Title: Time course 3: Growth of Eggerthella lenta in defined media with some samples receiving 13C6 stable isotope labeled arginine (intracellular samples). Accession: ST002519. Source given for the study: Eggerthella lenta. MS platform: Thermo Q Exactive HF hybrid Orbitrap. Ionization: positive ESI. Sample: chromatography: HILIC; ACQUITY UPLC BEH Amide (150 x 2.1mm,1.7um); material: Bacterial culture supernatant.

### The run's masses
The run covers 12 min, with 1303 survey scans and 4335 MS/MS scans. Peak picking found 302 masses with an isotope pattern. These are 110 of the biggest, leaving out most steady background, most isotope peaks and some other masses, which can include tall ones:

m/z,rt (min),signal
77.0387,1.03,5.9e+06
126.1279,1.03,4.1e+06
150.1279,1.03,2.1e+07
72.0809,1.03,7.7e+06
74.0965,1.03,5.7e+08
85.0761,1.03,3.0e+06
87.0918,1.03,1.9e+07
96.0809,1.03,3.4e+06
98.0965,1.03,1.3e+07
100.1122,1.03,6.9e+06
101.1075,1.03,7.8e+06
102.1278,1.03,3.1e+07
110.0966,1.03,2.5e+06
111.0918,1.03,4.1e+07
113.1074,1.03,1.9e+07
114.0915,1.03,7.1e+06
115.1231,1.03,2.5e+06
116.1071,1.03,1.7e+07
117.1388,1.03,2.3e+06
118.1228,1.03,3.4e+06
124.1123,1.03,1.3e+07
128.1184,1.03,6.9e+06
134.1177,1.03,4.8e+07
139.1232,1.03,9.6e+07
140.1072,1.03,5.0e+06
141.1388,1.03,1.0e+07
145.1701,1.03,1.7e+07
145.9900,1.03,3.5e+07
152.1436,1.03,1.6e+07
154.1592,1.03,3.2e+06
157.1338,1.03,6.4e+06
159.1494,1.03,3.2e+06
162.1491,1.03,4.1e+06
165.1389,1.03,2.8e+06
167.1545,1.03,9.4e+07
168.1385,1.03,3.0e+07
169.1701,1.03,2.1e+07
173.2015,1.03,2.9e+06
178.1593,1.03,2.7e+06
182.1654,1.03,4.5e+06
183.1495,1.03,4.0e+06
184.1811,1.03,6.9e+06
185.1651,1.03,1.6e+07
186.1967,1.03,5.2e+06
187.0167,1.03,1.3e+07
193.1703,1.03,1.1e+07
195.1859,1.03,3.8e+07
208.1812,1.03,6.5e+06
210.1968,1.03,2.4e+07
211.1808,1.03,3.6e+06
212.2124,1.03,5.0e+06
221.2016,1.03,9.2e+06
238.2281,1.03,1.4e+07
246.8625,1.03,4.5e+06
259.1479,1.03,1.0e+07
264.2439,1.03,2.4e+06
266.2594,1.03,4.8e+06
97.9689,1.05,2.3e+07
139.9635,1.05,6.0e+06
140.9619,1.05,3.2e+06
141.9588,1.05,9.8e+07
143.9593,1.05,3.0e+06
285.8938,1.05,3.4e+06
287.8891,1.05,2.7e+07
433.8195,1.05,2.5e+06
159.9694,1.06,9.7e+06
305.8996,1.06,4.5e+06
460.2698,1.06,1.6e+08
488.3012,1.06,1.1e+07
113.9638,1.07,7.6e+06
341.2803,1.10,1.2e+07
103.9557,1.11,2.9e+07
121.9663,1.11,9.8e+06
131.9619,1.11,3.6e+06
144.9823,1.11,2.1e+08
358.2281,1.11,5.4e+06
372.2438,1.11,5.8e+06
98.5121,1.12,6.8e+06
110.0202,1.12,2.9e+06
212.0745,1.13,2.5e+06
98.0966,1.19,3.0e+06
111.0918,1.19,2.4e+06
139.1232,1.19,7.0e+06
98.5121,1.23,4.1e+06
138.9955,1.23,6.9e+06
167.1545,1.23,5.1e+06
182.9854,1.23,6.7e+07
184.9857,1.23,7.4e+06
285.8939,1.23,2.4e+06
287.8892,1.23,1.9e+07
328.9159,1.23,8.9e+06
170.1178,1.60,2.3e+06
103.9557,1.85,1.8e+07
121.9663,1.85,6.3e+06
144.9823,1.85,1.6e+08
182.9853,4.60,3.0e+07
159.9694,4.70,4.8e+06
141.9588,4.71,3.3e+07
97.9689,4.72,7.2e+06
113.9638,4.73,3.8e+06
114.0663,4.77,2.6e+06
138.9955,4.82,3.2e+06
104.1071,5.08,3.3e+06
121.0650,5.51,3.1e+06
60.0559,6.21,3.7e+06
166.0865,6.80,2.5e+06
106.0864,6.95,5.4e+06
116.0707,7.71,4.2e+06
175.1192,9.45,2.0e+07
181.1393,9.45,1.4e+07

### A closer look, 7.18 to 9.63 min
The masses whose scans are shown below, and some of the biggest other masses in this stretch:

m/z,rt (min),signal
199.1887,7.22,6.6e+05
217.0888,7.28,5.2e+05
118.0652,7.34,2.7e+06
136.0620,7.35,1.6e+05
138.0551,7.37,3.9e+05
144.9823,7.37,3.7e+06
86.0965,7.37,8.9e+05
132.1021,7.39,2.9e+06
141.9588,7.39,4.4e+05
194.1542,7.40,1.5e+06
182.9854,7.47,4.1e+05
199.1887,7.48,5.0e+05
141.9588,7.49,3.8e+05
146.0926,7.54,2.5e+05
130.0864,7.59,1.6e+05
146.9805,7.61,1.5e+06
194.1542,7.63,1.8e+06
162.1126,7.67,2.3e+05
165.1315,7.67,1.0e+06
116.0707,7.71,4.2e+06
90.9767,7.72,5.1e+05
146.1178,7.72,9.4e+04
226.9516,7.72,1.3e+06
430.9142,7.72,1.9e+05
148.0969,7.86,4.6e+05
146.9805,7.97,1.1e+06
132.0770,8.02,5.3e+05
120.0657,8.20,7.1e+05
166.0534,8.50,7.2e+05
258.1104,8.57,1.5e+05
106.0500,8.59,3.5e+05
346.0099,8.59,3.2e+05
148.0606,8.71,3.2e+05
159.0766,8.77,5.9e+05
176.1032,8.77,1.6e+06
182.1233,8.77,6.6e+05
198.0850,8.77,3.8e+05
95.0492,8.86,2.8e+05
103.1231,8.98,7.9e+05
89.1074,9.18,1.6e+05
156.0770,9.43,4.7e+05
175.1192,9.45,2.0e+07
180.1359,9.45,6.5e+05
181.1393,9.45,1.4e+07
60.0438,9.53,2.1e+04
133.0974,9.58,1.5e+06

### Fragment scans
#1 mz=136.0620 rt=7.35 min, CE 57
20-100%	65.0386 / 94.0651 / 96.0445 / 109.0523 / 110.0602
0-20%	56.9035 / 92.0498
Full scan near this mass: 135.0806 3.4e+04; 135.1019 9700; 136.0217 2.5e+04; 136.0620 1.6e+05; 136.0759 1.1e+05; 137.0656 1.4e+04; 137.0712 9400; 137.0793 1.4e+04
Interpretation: Low-mass fragments fit 96.0445 C5H6NO+, 94.0651 C6H8N+, 92.0498 C6H6N+, 65.0386 C5H5+. Formula: undetermined. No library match.

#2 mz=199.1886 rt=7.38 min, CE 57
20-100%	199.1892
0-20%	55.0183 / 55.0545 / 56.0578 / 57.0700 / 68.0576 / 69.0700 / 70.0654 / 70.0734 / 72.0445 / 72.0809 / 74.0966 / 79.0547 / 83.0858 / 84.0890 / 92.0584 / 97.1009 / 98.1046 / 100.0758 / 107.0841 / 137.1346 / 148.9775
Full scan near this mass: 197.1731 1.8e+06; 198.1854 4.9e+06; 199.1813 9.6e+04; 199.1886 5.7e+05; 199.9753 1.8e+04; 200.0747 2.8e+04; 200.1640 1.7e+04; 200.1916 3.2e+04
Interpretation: Low-mass fragments fit 74.0966 C4H12N+. Formula: undetermined. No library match.

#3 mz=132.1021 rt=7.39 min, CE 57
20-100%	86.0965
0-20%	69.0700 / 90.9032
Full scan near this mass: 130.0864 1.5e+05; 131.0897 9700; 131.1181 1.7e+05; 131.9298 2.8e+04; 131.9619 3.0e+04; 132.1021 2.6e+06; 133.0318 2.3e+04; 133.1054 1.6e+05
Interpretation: Losses from the precursor: CH2O2 to 86.0965. Fragments: 86.0965 C5H12N+, 69.0700 C5H9+. Ion C6H14NO2+, likely [M+H]+ of C6H13NO2; structure open. Confidence 0.83.

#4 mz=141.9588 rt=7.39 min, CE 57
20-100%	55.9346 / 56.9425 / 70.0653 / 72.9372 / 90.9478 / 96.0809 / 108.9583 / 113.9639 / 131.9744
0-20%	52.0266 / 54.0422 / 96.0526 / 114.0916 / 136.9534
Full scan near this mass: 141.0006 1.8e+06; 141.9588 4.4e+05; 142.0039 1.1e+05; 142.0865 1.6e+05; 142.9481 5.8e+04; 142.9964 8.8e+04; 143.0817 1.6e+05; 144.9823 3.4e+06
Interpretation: Reads as inorganic or metal-containing ion. Confidence 0.80.

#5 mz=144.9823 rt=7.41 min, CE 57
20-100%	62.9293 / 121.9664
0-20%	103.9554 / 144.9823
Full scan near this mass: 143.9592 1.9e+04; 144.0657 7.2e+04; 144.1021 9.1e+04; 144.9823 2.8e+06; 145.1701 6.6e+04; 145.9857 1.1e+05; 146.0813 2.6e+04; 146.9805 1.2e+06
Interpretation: Reads as inorganic or metal-containing ion. Confidence 0.80.

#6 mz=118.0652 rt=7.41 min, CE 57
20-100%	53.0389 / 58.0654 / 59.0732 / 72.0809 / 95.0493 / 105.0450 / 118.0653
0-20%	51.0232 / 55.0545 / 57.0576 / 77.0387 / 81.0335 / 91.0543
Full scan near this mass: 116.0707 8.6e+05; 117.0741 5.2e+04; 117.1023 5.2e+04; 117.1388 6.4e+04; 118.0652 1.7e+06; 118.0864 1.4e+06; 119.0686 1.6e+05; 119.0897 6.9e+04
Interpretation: Composition C8H8N+; not identified further.

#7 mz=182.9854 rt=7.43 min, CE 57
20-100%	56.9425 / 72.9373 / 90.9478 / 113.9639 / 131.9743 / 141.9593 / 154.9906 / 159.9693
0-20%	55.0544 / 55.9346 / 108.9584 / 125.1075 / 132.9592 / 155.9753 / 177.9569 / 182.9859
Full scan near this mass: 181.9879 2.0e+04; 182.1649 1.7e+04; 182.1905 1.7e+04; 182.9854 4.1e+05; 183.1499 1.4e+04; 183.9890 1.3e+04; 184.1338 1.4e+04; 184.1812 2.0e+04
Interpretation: Reads as inorganic or metal-containing ion. Confidence 0.80.

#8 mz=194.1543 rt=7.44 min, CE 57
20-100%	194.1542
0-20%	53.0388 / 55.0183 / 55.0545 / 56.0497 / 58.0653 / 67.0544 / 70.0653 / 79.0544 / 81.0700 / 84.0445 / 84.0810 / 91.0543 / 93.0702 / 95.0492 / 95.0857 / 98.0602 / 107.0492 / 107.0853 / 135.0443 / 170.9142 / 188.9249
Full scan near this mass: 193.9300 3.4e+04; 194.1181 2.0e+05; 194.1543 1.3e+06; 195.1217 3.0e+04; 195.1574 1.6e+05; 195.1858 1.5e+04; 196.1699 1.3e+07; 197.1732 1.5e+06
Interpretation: Peaks explained: 107.0492 C7H7O+, 70.0653 C4H8N+. Ion C12H20NO+, likely [M+H]+ of C12H19NO; structure open. Confidence 0.75.
Chance of each structure for C12H19NO [M+H]+: 17% 1-azatricyclo[7.3.1.05,13]tridecan-2-one, O=C1CCC2CCCC3CCCN1C32; 83% something else

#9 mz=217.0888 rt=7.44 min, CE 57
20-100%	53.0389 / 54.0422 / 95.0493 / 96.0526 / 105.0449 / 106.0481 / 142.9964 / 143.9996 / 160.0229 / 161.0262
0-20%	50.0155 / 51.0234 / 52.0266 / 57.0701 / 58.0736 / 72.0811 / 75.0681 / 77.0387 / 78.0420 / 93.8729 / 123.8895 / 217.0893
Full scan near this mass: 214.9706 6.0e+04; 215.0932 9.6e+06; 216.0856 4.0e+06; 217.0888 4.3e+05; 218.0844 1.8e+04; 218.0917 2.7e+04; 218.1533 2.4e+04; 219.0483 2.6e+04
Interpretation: Probably not a sample metabolite as such: magnesium adduct ion, MgC4H16N3O4Na+. Confidence 0.55.

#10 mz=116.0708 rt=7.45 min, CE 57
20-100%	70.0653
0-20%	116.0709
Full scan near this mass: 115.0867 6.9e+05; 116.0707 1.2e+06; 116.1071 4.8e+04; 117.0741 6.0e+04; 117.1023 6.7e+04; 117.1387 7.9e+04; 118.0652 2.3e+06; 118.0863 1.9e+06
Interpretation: Losses from the precursor: CH2O2 to 70.0653. Ion C5H10NO2+, likely [M+H]+ of C5H9NO2; structure open. Confidence 0.74.
Chance of each structure for C5H9NO2 [M+H]+: 34% Proline, O=C(O)C1CCCN1; 66% something else

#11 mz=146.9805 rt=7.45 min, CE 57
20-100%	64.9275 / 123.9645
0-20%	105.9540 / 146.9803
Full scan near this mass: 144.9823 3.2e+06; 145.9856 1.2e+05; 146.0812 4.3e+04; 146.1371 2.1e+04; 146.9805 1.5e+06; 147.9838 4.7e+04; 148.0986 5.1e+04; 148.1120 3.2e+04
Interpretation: Reads as inorganic or metal-containing ion. Confidence 0.80.

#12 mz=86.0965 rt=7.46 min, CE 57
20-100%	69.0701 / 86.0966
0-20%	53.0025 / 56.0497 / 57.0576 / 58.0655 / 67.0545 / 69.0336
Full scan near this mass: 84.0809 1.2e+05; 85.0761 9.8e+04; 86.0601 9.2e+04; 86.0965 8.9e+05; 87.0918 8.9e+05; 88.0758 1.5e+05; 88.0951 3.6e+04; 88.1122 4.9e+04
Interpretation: Losses from the precursor: NH3 to 69.0701, C2H4 to 58.0655. Peaks explained: 69.0701 C5H9+, 58.0655 C3H8N+. Ion C5H12N+, likely [M+H]+ of C5H11N; structure open. Confidence 0.80.
Chance of each structure for C5H11N [M+H]+: 7% pentan-2-imine, CCCC(C)=N; 7% Piperidine, C1CCNCC1; 86% something else

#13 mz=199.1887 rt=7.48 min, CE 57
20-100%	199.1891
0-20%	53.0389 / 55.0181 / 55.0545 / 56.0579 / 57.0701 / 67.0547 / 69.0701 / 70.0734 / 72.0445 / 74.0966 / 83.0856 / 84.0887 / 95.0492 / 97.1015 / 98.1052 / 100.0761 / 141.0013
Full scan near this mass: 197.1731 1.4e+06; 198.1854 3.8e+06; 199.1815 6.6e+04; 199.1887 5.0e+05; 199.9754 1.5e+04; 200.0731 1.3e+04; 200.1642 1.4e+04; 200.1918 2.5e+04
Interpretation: Low-mass fragments fit 74.0966 C4H12N+. Formula: undetermined. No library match.

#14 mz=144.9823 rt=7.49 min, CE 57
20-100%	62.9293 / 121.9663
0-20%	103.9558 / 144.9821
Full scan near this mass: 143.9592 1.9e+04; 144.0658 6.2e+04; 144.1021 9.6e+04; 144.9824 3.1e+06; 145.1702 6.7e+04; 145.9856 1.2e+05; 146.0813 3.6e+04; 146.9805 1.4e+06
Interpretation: Reads as inorganic or metal-containing ion. Confidence 0.80.

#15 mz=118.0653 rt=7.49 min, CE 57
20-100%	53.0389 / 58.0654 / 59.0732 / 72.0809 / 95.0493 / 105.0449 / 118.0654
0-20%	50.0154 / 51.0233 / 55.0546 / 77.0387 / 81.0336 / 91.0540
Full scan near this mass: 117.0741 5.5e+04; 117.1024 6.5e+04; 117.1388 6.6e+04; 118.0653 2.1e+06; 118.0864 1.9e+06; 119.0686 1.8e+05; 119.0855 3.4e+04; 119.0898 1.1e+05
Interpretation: Fragments: 91.0540 C7H7+, 77.0387 C6H5+, 53.0389 C4H5+, 51.0233 C4H3+. Composition C8H8N+; not identified further.

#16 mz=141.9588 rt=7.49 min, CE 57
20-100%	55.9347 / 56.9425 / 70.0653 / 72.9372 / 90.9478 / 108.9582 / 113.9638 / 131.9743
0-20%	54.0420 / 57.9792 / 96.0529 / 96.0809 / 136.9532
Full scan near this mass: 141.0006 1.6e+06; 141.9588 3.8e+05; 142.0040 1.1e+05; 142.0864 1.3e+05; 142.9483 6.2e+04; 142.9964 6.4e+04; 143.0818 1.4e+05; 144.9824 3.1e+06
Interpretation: Reads as inorganic or metal-containing ion. Confidence 0.80.

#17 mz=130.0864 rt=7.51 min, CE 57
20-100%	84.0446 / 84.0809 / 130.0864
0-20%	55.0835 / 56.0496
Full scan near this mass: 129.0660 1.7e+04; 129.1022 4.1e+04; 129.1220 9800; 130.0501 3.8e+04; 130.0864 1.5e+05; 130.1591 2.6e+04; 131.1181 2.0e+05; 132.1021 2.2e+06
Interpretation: Losses from the precursor: CH2O2 to 84.0809, C2H6O to 84.0446. Assigned ions: 84.0809 C5H10N+, 84.0446 C4H6NO+, 56.0496 C3H6N+. Tentatively Pipecolic acid, O=C(O)C1CCCCN1 (C6H11NO2, [M+H]+). Confidence 0.69.
Chance of each structure for C6H11NO2 [M+H]+: 69% Pipecolic acid, O=C(O)C1CCCCN1; 31% something else

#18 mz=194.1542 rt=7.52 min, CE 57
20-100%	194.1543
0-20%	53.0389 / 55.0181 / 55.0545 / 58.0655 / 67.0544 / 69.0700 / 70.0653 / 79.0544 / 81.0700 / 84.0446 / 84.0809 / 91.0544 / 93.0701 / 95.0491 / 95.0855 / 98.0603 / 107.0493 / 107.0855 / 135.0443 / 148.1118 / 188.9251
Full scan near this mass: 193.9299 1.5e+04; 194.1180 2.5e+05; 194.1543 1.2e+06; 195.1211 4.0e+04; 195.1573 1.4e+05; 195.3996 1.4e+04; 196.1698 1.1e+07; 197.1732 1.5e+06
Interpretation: Losses from the precursor: C2H6O to 148.1118. Ion C12H20NO+, likely [M+H]+ of C12H19NO; structure open. Confidence 0.75.
Chance of each structure for C12H19NO [M+H]+: 17% 1-azatricyclo[7.3.1.05,13]tridecan-2-one, O=C1CCC2CCCC3CCCN1C32; 83% something else

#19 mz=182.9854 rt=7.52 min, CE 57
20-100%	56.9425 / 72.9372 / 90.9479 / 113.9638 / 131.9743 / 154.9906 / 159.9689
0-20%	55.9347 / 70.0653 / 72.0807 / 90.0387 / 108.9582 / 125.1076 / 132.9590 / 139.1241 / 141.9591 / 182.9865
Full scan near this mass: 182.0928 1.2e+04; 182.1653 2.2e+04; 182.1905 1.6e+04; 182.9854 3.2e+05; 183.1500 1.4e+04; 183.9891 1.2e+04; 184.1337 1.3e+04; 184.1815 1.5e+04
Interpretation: Reads as inorganic or metal-containing ion. Confidence 0.80.

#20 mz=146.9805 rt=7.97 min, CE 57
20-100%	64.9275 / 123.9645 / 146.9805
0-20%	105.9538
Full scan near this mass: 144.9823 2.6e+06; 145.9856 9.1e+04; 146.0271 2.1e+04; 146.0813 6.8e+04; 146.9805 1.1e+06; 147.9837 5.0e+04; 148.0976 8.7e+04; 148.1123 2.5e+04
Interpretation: Reads as inorganic or metal-containing ion. Confidence 0.80.

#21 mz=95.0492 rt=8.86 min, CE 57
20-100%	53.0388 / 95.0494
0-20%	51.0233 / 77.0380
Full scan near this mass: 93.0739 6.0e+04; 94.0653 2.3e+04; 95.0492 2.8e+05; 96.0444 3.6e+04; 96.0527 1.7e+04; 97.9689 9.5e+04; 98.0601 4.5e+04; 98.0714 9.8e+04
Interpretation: Losses from the precursor: H2O to 77.0380, C2H2O to 53.0388. Assigned ions: 77.0380 C6H5+, 53.0388 C4H5+, 51.0233 C4H3+. [M+H]+ of C6H6O, probably Phenol, Oc1ccccc1. Confidence 0.72.
Chance of each structure for C6H6O [M+H]+: 72% Phenol, Oc1ccccc1; 28% something else

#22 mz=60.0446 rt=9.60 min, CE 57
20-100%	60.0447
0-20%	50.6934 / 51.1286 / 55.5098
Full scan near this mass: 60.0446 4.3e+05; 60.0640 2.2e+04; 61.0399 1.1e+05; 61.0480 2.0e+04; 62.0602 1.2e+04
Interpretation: Composition C2H6NO+; not identified further. May be an in-source fragment.

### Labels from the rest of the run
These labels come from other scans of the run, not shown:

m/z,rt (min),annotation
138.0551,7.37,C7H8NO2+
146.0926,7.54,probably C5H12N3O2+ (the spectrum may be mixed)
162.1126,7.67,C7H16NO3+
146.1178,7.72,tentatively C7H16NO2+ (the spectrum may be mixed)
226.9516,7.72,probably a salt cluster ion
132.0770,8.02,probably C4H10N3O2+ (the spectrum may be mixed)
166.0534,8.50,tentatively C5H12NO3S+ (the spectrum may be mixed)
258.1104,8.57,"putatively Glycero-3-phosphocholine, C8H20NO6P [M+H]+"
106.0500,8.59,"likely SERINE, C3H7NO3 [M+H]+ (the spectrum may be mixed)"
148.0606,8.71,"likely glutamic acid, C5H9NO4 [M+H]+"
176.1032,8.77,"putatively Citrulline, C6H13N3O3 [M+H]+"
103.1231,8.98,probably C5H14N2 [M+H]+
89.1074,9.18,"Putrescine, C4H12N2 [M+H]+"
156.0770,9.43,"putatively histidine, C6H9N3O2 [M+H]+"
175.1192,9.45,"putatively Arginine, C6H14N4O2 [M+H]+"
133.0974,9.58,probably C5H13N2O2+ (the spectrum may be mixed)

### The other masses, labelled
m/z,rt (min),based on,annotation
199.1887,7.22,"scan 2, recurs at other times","no label (perhaps background, or a peak's tail)"
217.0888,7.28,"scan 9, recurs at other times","probably a magnesium adduct ion (perhaps background, or a peak's tail)"
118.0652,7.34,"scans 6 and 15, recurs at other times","probably C8H8N+ (perhaps background, or a peak's tail)"
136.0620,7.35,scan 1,no label
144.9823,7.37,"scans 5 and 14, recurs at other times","probably an inorganic or metal-containing ion (perhaps background, or a peak's tail)"
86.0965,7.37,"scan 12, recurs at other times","probably C5H11N [M+H]+ (perhaps background, or a peak's tail)"
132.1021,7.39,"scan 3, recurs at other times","probably C6H13NO2 [M+H]+ (perhaps background, or a peak's tail)"
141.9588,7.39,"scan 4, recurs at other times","probably an inorganic or metal-containing ion (perhaps background, or a peak's tail)"
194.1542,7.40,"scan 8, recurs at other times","probably C12H19NO [M+H]+ (perhaps background, or a peak's tail)"
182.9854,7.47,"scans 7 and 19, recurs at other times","probably an inorganic or metal-containing ion (perhaps background, or a peak's tail)"
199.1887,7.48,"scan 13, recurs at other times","no label (perhaps background, or a peak's tail)"
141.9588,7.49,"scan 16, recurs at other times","probably an inorganic or metal-containing ion (perhaps background, or a peak's tail)"
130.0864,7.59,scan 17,"tentatively Pipecolic acid, C6H11NO2 [M+H]+"
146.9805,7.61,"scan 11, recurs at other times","probably an inorganic or metal-containing ion (perhaps background, or a peak's tail)"
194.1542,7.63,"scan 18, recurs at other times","probably C12H19NO [M+H]+ (perhaps background, or a peak's tail)"
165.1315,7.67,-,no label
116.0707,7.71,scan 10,probably C5H9NO2 [M+H]+
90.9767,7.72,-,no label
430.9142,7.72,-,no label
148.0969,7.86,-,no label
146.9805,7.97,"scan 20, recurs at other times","probably an inorganic or metal-containing ion (perhaps background, or a peak's tail)"
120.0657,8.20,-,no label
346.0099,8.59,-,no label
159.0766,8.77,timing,probably [M+H-NH3]+ of the molecule that gives 176.1032 (putatively Citrulline)
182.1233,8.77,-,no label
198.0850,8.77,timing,probably [M+Na]+ of the molecule that gives 176.1032 (putatively Citrulline)
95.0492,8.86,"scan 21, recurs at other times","likely Phenol, C6H6O [M+H]+ (perhaps background, or a peak's tail)"
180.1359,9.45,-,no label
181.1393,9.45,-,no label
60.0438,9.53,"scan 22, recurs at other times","probably C2H6NO+ (perhaps background, or a peak's tail)"

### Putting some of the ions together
- At 8.77 min, 3 masses probably come from one molecule, putatively Citrulline (C6H13N3O3): 176.1032 [M+H]+, 198.0850 [M+Na]+ and 159.0766 [M+H-NH3]+.